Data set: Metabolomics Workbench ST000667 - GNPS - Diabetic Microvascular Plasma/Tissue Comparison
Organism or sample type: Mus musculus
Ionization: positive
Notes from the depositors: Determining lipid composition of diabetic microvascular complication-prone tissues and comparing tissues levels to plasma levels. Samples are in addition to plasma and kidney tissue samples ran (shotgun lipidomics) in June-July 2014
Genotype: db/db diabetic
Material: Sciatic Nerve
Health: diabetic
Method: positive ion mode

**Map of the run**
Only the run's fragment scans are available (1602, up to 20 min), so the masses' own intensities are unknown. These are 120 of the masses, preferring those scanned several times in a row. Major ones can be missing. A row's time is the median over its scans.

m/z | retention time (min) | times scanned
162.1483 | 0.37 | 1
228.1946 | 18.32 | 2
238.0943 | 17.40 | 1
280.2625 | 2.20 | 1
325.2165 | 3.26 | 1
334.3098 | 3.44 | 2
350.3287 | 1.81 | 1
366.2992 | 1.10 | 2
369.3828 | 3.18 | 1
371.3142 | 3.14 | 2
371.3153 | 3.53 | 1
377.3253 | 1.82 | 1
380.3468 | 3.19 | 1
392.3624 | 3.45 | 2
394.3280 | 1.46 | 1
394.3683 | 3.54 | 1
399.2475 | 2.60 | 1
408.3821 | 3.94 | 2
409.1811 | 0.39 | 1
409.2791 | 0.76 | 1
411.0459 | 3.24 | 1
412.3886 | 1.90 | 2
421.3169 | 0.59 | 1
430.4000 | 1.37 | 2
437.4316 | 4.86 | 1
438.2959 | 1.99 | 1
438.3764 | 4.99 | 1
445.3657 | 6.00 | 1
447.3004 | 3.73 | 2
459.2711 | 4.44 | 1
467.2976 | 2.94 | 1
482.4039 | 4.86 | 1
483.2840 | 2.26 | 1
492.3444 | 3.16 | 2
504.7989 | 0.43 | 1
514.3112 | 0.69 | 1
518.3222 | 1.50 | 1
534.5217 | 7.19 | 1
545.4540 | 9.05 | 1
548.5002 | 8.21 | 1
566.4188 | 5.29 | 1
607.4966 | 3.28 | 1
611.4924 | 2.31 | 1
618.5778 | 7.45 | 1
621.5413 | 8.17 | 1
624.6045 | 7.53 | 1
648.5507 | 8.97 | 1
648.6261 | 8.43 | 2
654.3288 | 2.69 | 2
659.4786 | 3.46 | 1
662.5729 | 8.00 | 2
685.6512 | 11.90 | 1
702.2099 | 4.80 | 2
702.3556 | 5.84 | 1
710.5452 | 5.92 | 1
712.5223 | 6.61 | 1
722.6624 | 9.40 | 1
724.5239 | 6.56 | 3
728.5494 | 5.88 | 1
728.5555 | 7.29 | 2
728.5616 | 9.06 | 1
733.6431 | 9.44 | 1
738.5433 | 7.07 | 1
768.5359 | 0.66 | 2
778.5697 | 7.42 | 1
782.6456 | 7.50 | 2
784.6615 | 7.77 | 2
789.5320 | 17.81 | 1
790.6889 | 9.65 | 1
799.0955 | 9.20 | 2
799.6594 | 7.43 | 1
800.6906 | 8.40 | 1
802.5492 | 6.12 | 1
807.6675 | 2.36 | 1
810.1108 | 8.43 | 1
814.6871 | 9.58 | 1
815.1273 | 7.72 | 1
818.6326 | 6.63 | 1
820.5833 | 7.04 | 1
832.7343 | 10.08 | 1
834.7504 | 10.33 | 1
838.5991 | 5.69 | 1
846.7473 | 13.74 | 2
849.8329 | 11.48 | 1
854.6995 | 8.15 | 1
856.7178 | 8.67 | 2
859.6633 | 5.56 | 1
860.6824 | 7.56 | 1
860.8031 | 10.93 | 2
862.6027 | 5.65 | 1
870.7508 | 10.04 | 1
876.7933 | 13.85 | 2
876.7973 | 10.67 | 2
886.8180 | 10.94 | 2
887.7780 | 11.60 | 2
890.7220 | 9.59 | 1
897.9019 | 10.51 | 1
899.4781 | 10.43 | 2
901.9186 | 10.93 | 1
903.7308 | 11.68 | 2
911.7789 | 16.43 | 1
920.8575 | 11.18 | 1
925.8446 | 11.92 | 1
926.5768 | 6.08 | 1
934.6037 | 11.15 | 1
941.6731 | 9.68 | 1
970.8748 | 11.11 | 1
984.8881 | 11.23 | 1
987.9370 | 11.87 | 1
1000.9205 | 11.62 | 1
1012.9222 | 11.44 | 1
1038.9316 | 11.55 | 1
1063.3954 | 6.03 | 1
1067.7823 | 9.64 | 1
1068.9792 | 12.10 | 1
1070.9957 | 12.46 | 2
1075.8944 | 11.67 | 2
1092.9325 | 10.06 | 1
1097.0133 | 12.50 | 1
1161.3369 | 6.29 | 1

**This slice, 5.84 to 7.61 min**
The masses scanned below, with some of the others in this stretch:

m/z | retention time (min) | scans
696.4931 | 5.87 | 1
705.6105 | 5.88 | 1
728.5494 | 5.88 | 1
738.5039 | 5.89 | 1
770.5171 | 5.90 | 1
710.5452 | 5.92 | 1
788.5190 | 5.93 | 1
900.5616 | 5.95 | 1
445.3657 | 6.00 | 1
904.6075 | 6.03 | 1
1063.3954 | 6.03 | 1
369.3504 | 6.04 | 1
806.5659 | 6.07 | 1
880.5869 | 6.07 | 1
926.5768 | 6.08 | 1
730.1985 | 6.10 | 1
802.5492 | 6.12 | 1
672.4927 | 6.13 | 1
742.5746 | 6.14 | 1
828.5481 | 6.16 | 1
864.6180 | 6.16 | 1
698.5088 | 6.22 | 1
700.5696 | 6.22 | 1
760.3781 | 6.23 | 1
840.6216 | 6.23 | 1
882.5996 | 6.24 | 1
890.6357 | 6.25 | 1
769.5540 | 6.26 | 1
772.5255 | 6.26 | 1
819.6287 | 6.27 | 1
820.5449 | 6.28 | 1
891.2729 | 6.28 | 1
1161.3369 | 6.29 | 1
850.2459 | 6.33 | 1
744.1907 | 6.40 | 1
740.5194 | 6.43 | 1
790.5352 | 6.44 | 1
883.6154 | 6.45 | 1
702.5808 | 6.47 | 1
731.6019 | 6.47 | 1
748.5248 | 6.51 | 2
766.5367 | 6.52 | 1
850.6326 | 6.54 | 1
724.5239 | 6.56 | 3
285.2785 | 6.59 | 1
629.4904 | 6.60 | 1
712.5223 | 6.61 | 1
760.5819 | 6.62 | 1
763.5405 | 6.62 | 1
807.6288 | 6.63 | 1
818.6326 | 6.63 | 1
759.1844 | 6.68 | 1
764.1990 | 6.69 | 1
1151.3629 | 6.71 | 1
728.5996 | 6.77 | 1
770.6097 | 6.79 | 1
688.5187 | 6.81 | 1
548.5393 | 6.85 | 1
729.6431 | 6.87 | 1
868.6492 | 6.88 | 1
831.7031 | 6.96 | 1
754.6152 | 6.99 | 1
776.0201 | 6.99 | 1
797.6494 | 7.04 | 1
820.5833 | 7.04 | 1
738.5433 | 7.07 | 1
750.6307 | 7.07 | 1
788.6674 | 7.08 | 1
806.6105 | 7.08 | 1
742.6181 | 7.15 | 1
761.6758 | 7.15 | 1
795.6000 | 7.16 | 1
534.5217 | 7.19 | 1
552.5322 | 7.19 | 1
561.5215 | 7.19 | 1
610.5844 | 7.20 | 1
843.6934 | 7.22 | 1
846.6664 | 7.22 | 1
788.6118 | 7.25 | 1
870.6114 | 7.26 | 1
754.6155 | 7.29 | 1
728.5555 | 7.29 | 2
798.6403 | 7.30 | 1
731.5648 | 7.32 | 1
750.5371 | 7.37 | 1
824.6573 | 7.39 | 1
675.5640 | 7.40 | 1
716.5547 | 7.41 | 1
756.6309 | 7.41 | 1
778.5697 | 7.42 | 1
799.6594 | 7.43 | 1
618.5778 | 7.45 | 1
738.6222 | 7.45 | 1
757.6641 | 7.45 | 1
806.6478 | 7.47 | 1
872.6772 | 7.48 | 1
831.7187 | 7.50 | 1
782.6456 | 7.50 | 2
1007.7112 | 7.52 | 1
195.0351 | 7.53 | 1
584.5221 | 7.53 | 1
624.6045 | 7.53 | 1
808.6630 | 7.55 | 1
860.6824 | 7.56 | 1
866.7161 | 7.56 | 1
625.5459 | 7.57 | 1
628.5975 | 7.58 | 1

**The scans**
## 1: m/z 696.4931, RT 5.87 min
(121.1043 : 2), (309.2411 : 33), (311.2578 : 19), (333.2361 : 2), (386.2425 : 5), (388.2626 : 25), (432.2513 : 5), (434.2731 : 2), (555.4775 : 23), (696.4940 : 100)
Likely the lipid PE O-34:5 (C39H70NO7P, [M+H]+). Estimated probability 0.72.
Assigned peaks: 696.4940 precursor | 555.4775 C37H63O3+ | 432.2513 C21H39NO6P+ | 388.2626 C20H39NO4P+ | 311.2578 C19H35O3+ | 309.2411 C19H33O3+

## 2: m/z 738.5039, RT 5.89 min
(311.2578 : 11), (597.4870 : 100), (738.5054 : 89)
Fragments are those of a phosphatidylethanolamine. Mass fits PE 36:5, C41H72NO8P, as [M+H]+.
Assigned peaks: 738.5054 precursor | 311.2578 C19H35O3+

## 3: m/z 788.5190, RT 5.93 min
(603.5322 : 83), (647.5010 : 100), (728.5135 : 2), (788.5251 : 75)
Lipid: PE 40:8 (C45H74NO8P, [M+H]+). Only the total of carbons and double bonds is known.
Assigned peaks: 788.5251 precursor | 603.5322 C39H71O4+

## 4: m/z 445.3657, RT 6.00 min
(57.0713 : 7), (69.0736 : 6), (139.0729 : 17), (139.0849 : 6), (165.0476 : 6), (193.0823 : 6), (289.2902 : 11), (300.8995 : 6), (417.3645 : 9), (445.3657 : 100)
The ion is C29H49O3+. A better scan would help confirm this.

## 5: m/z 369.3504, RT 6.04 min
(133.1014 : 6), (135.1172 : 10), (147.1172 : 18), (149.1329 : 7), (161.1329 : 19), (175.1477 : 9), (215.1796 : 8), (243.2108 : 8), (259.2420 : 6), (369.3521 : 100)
The ion is C27H45+. Estimated probability 1.00.
Assigned peaks: 369.3521 precursor | 259.2420 C19H31+ | 243.2108 C18H27+ | 215.1796 C16H23+ | 175.1477 C13H19+ | 161.1329 C12H17+ | 149.1329 C11H17+ | 147.1172 C11H15+ | 135.1172 C10H15+ | 133.1014 C10H13+

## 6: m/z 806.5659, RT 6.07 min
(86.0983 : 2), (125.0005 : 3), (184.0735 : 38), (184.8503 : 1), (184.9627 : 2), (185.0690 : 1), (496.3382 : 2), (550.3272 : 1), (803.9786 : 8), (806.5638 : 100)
Lipid: PC 38:6 (C46H80NO8P, [M+H]+). Only the total of carbons and double bonds is known.
Assigned peaks: 806.5638 precursor | 496.3382 C24H51NO7P+ | 184.0735 C5H15NO4P+ | 125.0005 C2H6O4P+

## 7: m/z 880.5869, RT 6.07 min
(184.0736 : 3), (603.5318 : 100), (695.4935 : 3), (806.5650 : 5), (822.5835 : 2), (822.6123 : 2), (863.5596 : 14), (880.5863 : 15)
Level 3: PI 36:2 | C45H83O13P | [M+NH4]+. Only the total of carbons and double bonds is known.
Assigned peaks: 880.5863 precursor | 863.5596 C45H84O13P+ loss of NH3 | 603.5318 C39H71O4+

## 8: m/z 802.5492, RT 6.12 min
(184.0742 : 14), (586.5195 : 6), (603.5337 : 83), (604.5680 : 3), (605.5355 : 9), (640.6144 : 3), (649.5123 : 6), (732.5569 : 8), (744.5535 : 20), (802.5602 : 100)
Ion C43H81NO10P+, likely [M+H]+ of C43H80NO10P; structure open. Estimated probability 0.94. Class: Glycerophospholipids.
Candidates for C43H80NO10P [M+H]+, with the chance of each: CCCCCCCCC=CCCCCCCCC(=O)OCC(COP(=O)(O)OCC(N)C(=O)OC)OC(=O)CCCCCCCC=CCCCCCCCC: 9% | CCCCCCCCC=CCCCCCCCC(=O)OCC(COP(=O)(O)OC(C)C(N)C(=O)O)OC(=O)CCCCCCCC=CCCCCCCCC: 5% | CCCCCCCCC=CCCCCCCCC(=O)OCC(COP(=O)(O)OCCNCC(=O)O)OC(=O)CCCCCCCC=CCCCCCCCC (in silico): 3% | none of these: 83%
Assigned peaks: 802.5602 precursor | 744.5535 C41H79NO8P+ loss of C2H2O2 | 732.5569 C40H79NO8P+ loss of C3H2O2 | 605.5355 C35H73O7+ | 603.5337 C39H71O4+ | 586.5195 C38H68NO3+ | 184.0742 C5H15NO4P+

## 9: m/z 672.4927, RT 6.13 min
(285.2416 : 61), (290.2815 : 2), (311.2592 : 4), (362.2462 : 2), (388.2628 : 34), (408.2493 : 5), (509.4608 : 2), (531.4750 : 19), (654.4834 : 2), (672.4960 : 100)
Tentatively the lipid PE O-32:3 (C37H70NO7P, [M+H]+). Estimated probability 0.66.
Assigned peaks: 672.4960 precursor | 531.4750 C35H63O3+ | 408.2493 C19H39NO6P+ | 388.2628 C20H39NO4P+ | 311.2592 C19H35O3+ | 285.2416 C17H33O3+

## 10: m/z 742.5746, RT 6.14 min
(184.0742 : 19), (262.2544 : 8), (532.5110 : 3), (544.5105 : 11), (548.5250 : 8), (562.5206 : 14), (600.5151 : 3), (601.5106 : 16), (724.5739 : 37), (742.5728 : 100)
[M+H]+ of PC O-34:3, C42H80NO7P (rule-based lipid annotation).
Assigned peaks: 742.5728 precursor | 600.5151 C35H71NO4P+ | 562.5206 C36H68NO3+ | 544.5105 C36H66NO2+ | 532.5110 C35H66NO2+ | 262.2544 C18H32N+ | 184.0742 C5H15NO4P+

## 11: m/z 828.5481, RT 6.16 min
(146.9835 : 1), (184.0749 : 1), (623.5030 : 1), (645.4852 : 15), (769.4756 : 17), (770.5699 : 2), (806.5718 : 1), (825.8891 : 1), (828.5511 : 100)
Ion C46H80NNaO8P+, likely [M+Na]+ of C46H80NO8P; structure open. Estimated probability 0.92.
Assigned peaks: 828.5511 precursor | 769.4756 C43H71NaO8P+ loss of C3H9N

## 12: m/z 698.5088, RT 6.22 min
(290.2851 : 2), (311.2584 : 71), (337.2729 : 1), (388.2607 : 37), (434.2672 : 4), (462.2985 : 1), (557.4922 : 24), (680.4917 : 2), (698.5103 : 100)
Tentatively the lipid PE O-34:4 (C39H72NO7P, [M+H]+). Estimated probability 0.65.
Assigned peaks: 698.5103 precursor | 557.4922 C37H65O3+ | 434.2672 C21H41NO6P+ | 388.2607 C20H39NO4P+ | 311.2584 C19H35O3+

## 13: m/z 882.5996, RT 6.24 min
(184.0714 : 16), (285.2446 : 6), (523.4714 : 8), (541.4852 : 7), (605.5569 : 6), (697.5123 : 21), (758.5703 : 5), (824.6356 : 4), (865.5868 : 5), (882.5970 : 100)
The ion is C52H85NO8P+. A better scan would help confirm this.

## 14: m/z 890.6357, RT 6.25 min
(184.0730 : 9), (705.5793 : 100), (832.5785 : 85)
Tentatively the lipid SHexCer 42:1;O3 (C48H93NO12S, [M+H-H2O]+). A better scan would help confirm this. Estimated probability 0.66.
Assigned peaks: 832.5785 C45H84O11S+• | 705.5793 C47H77O4+

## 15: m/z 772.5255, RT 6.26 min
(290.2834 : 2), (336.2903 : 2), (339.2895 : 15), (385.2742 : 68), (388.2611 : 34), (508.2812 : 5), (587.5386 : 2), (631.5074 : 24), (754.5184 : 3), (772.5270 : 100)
Likely the lipid PE O-40:9 (C45H74NO7P, [M+H]+). Estimated probability 0.72.
Assigned peaks: 772.5270 precursor | 754.5184 C45H73NO6P+ loss of H2O | 508.2812 C27H43NO6P+ | 388.2611 C20H39NO4P+ | 339.2895 C21H39O3+

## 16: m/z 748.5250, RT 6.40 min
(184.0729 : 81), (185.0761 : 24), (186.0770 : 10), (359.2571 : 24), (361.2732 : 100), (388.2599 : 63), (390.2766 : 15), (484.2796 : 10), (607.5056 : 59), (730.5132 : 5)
The ion is C43H75NO7P+. Estimated probability 0.99.
Assigned peaks: 730.5132 C43H73NO6P+ loss of H2O | 484.2796 C25H43NO6P+ | 390.2766 C20H41NO4P+ | 388.2599 C20H39NO4P+ | 361.2732 C23H37O3+ | 359.2571 C23H35O3+ | 184.0729 C5H15NO4P+

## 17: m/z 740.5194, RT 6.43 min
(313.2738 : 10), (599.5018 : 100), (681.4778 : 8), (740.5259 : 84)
The ion is C41H75NO8P+. Estimated probability 0.96. Class: Glycerophospholipids.
Assigned peaks: 740.5259 precursor | 599.5018 C39H67O4+ | 313.2738 C19H37O3+

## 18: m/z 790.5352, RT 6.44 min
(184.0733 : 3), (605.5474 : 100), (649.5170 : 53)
phosphatidylethanolamine; PE 40:7; C45H76NO8P; [M+H]+.
Assigned peaks: 605.5474 C39H73O4+

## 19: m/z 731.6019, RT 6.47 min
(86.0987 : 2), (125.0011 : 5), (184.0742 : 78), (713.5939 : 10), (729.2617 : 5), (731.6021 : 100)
Level 3: SM 36:1;O2 | C41H83N2O6P | [M+H]+.
Assigned peaks: 731.6021 precursor | 713.5939 C41H82N2O5P+ loss of H2O | 184.0742 C5H15NO4P+

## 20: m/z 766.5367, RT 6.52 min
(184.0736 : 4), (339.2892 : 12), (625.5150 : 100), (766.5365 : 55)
Level 3: PE 38:5 | C43H76NO8P | [M+H]+. Only the total of carbons and double bonds is known.
Assigned peaks: 766.5365 precursor | 339.2892 C21H39O3+

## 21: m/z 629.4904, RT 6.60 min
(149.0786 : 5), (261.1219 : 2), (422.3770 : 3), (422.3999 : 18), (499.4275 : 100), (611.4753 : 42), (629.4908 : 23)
Ion C35H69N2O5S+, likely [M+H]+ of C35H68N2O5S; structure open. Estimated probability 0.98.
Candidates for C35H68N2O5S [M+H]+, with the chance of each: CCCCCCCCCCCCCCCCCCCCCCCC(=O)SCCNC(=O)CCNC(=O)C(O)C(C)(C)CO (in silico): 11% | none of these: 89%
Assigned peaks: 629.4908 precursor | 422.3999 C27H52NO2+

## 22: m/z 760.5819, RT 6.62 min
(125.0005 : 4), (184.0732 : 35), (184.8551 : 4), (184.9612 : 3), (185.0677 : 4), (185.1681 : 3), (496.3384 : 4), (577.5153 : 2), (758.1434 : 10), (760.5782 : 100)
Level 3: PC 34:1 | C42H82NO8P | [M+H]+.
Assigned peaks: 760.5782 precursor | 496.3384 C24H51NO7P+ | 185.0677 C8H11NO4+• | 184.0732 C5H15NO4P+ | 125.0005 C2H6O4P+

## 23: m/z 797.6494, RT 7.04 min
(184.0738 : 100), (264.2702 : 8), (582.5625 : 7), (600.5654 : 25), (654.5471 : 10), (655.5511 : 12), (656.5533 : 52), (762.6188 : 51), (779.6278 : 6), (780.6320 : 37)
Best ion formula, uncertain: C46H90N2O6P+. Estimated probability 0.90.
Assigned peaks: 780.6320 C46H87NO6P+ loss of NH3 | 762.6188 C46H85NO5P+ loss of H2O + NH3 | 655.5511 C38H76N2O4P+ | 582.5625 C40H72NO+ | 264.2702 C18H34N+ | 184.0738 C5H15NO4P+

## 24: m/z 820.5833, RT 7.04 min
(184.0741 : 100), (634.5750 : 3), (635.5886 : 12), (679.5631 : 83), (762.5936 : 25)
Best ion formula, uncertain: C47H83NO8P+. Estimated probability 0.55.
Assigned peaks: 184.0741 C5H15NO4P+

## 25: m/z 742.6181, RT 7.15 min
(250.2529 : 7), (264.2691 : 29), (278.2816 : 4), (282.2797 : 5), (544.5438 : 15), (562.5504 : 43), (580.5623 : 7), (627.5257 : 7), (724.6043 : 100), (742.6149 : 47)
The ion is C43H84NO8+.

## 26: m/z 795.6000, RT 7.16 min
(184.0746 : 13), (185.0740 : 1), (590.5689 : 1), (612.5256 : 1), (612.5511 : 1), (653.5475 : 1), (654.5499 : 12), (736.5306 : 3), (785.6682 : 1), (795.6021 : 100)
Best ion formula, uncertain: C45H84N2O7P+. This ion alone may not settle the call. Estimated probability 0.62.
Assigned peaks: 795.6021 precursor | 736.5306 C42H75NO7P+ loss of C3H9N | 590.5689 C42H72N+ | 184.0746 C5H15NO4P+

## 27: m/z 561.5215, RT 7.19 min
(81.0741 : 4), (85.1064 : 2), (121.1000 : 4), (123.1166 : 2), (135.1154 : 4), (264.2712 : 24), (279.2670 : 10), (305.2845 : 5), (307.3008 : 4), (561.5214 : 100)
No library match. No confident formula. By mass alone: 123.1166 C9H15+.

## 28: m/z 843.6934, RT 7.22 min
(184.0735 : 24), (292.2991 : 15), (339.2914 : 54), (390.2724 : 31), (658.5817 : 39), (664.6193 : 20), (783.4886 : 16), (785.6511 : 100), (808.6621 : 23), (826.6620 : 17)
Tentatively the lipid PC O-40:3 (C48H92NO7P, [M+NH4]+). Estimated probability 0.56.
Assigned peaks: 808.6621 C48H91NO6P+ loss of H2O + NH3 | 785.6511 C45H90N2O6P+ loss of C3H6O | 292.2991 C20H38N+ | 184.0735 C5H15NO4P+

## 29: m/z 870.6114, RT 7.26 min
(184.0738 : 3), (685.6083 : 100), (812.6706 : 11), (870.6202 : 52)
Best ion formula, uncertain: C48H89NO10P+. Estimated probability 0.73.

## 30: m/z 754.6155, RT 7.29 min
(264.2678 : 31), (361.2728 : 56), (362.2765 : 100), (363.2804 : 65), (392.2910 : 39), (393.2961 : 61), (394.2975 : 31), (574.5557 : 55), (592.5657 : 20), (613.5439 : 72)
Lipid: HexCer 18:1;O2/20:1 (C44H83NO8, [M+H]+). Double-bond positions are not determined.
Assigned peaks: 613.5439 C37H73O6+ | 592.5657 C38H74NO3+ | 574.5557 C38H72NO2+ | 394.2975 C23H40NO4+ | 392.2910 C24H40O4+• | 361.2728 C23H37O3+ | 264.2678 C18H34N+

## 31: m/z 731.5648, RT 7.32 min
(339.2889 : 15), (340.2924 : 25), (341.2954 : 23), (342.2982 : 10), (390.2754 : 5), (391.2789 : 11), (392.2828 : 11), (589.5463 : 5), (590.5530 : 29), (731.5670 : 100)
Tentatively the lipid PE-Cer 38:2;O3 (C40H79N2O7P, [M+H]+). Estimated probability 0.84.
Assigned peaks: 731.5670 precursor | 590.5530 C38H72NO3+ | 390.2754 C20H41NO4P+ | 339.2889 C21H39O3+

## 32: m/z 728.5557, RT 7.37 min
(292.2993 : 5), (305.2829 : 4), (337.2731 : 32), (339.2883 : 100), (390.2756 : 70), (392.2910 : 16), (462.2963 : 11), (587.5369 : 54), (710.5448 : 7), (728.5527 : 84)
[M+H]+ of C41H78NO7P. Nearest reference: PE O-36:3; the fit is partial.
Assigned peaks: 728.5527 precursor | 710.5448 C41H77NO6P+ loss of H2O | 587.5369 C39H71O3+ | 462.2963 C23H45NO6P+ | 390.2756 C20H41NO4P+ | 339.2883 C21H39O3+ | 305.2829 C21H37O+ | 292.2993 C20H38N+

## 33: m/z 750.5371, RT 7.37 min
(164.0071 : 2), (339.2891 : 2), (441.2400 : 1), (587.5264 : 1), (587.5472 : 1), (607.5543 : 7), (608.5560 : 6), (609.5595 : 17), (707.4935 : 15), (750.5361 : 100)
Elutes with scan 32, and the two masses fit one molecule, C41H78NO7P, as [M+H]+ there and [M+Na]+ here. Tentatively the lipid PE O-36:3 (C41H78NO7P, [M+Na]+). Estimated probability 0.63.
Assigned peaks: 750.5361 precursor | 609.5595 C40H74NaO2+ | 164.0071 C6H5NaO4+•

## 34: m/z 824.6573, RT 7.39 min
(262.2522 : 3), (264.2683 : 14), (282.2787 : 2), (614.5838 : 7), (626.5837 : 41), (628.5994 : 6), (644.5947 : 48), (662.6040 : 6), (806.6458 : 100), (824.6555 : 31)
The ion is C48H90NO9+. Estimated probability 0.99.
Assigned peaks: 824.6555 precursor | 264.2683 C18H34N+

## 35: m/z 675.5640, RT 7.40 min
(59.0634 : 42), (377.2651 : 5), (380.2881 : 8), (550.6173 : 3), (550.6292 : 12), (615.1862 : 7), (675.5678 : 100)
Best ion formula, uncertain: C41H75N2O5+. This ion alone may not settle the call.

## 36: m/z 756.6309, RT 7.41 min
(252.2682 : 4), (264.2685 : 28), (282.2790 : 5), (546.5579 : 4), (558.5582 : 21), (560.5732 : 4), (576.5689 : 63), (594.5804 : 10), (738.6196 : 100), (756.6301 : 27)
The ion is C44H86NO8+. Estimated probability 1.00.
Assigned peaks: 756.6301 precursor | 594.5804 C38H76NO3+ | 576.5689 C38H74NO2+ | 558.5582 C38H72NO+ | 282.2790 C18H36NO+ | 264.2685 C18H34N+

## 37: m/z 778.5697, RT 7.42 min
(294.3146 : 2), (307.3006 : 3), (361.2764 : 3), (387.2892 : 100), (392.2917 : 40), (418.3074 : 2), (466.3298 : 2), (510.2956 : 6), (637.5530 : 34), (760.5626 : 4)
Tentatively the lipid PE O-40:6 (C45H80NO7P, [M+H]+). Estimated probability 0.55.
Assigned peaks: 510.2956 C27H45NO6P+ | 392.2917 C20H43NO4P+ | 387.2892 C25H39O3+

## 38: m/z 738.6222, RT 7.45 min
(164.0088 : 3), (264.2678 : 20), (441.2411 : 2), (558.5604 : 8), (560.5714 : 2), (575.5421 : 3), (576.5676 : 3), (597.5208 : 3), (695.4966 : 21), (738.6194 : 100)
Best ion formula, uncertain: C44H84NO7+. This ion alone may not settle the call.

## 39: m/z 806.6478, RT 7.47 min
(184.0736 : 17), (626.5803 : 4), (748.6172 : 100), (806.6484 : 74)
Tentatively the lipid HexCer 40:1;O2 (C46H89NO8, [M+Na]+). Estimated probability 0.64.

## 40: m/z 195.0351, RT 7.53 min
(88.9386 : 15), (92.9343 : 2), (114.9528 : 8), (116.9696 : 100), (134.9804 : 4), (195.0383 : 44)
Likely inorganic or metal-containing ion. Estimated probability 0.80.

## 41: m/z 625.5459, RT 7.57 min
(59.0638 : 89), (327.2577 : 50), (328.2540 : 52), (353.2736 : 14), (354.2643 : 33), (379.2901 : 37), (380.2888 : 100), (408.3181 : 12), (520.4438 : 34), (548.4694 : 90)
Best ion formula, uncertain: C37H73N2O5+. This ion alone may not settle the call.

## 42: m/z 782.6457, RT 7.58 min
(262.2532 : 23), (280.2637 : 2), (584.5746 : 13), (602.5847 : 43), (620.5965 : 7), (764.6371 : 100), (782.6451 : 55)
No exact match. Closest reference: HexCer 42:2;O2 ([M+H]+ 810.6817), shifted by -28.0313 (-C2H4). Formula C46H87NO8, [M+H]+. Suggests C2H4 fewer (chain two carbons shorter). The scaffold is a hypothesis.
Assigned peaks: 782.6451 precursor | 764.6371 C46H86NO7+ loss of H2O | 602.5847 C40H76NO2+ | 280.2637 C18H34NO+ | 262.2532 C18H32N+

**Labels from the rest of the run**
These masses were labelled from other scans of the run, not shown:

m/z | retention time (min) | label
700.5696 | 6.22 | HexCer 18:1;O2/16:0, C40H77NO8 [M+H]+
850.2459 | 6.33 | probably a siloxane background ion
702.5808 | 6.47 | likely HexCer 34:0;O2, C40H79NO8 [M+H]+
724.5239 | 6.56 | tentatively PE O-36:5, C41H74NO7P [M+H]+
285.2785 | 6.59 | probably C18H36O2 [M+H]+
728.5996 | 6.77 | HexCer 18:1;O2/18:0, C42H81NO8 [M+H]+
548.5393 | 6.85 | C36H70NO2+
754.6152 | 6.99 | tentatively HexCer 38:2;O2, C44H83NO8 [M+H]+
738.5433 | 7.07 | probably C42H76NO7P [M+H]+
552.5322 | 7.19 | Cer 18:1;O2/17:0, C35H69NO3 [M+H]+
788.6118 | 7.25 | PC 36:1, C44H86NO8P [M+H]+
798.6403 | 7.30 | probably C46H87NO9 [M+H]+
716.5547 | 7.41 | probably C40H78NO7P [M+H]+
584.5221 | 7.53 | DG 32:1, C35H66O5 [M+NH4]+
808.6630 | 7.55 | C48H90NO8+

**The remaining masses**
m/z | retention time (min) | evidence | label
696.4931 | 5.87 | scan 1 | likely PE O-34:5, C39H70NO7P [M+H]+
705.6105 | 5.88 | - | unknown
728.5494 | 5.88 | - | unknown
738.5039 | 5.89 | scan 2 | PE 36:5, C41H72NO8P [M+H]+
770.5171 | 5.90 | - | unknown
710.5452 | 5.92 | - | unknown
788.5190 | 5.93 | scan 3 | PE 40:8, C45H74NO8P [M+H]+
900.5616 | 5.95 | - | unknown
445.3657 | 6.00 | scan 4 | probably C29H49O3+
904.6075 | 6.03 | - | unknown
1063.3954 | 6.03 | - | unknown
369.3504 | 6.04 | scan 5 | C27H45+
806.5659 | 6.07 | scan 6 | PC 38:6, C46H80NO8P [M+H]+
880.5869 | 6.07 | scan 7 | PI 36:2, C45H83O13P [M+NH4]+
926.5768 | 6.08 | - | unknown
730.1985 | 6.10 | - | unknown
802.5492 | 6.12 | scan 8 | probably C43H80NO10P [M+H]+
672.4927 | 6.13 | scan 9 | tentatively PE O-32:3, C37H70NO7P [M+H]+
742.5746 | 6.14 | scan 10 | PC O-34:3, C42H80NO7P [M+H]+
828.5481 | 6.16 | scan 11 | probably C46H80NO8P [M+Na]+
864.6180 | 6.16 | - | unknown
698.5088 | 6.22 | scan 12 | tentatively PE O-34:4, C39H72NO7P [M+H]+
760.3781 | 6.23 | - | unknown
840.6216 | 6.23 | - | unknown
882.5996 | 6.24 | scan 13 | probably C52H85NO8P+
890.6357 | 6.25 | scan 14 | tentatively SHexCer 42:1;O3, C48H93NO12S [M+H-H2O]+
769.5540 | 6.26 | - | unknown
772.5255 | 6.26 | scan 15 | likely PE O-40:9, C45H74NO7P [M+H]+
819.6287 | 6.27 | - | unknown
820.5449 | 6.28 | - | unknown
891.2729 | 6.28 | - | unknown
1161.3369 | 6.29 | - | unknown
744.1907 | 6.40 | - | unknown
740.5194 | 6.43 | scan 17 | C41H75NO8P+
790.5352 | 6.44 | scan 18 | PE 40:7, C45H76NO8P [M+H]+
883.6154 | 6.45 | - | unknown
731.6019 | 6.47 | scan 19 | SM 36:1;O2, C41H83N2O6P [M+H]+
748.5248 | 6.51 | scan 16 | C43H75NO7P+
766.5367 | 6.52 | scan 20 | PE 38:5, C43H76NO8P [M+H]+
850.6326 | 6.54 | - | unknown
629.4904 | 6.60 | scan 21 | probably C35H68N2O5S [M+H]+
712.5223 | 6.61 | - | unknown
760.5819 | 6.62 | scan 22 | PC 34:1, C42H82NO8P [M+H]+
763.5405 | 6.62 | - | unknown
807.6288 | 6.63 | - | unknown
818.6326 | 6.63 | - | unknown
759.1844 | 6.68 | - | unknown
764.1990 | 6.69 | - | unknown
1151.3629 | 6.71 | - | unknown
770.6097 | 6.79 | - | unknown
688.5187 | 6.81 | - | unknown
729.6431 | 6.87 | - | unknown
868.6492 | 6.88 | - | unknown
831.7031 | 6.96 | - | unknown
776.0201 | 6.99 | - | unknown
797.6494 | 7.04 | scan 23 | tentatively C46H90N2O6P+
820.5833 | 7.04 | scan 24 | tentatively C47H83NO8P+
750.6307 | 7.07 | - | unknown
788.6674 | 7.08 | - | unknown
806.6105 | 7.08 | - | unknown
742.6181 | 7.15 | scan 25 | probably C43H84NO8+
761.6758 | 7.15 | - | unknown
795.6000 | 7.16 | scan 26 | tentatively C45H84N2O7P+
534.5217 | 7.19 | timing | probably [M+H-H2O]+ of the molecule that gives 552.5322 (Cer 18:1;O2/17:0)
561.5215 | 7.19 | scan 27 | unknown
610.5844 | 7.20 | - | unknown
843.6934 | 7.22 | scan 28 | tentatively PC O-40:3, C48H92NO7P [M+NH4]+
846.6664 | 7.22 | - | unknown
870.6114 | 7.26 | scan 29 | tentatively C48H89NO10P+
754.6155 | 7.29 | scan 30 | HexCer 18:1;O2/20:1, C44H83NO8 [M+H]+
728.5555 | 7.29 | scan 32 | tentatively PE O-36:3 or an isomer, C41H78NO7P [M+H]+
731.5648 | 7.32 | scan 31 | tentatively PE-Cer 38:2;O3, C40H79N2O7P [M+H]+
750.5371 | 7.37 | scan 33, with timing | probably [M+Na]+ of the molecule that gives 728.5555 (tentatively PE O-36:3 or an isomer)
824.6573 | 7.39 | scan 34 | C48H90NO9+
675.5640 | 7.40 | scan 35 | tentatively C41H75N2O5+
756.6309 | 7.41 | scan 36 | C44H86NO8+
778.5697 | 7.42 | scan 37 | tentatively PE O-40:6, C45H80NO7P [M+H]+
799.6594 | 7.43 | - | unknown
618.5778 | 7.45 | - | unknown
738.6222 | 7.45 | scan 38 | tentatively C44H84NO7+
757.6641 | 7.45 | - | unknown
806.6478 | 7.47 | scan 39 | tentatively HexCer 40:1;O2, C46H89NO8 [M+Na]+
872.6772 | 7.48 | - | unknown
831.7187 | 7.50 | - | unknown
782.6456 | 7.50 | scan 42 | probably C46H87NO8 [M+H]+
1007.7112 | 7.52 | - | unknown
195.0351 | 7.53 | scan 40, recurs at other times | probably an inorganic or metal-containing ion (perhaps background, or a peak's tail)
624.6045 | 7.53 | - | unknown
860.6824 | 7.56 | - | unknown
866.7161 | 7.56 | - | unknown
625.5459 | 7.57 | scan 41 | tentatively C37H73N2O5+
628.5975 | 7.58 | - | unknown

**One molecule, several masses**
- At 7.19 min, 2 masses probably come from one molecule, Cer 18:1;O2/17:0 (C35H69NO3): 552.5322 [M+H]+ and 534.5217 [M+H-H2O]+.
- At 7.29 min, 2 masses probably come from one molecule, tentatively PE O-36:3 or an isomer (C41H78NO7P): 728.5555 [M+H]+ and 750.5371 [M+Na]+.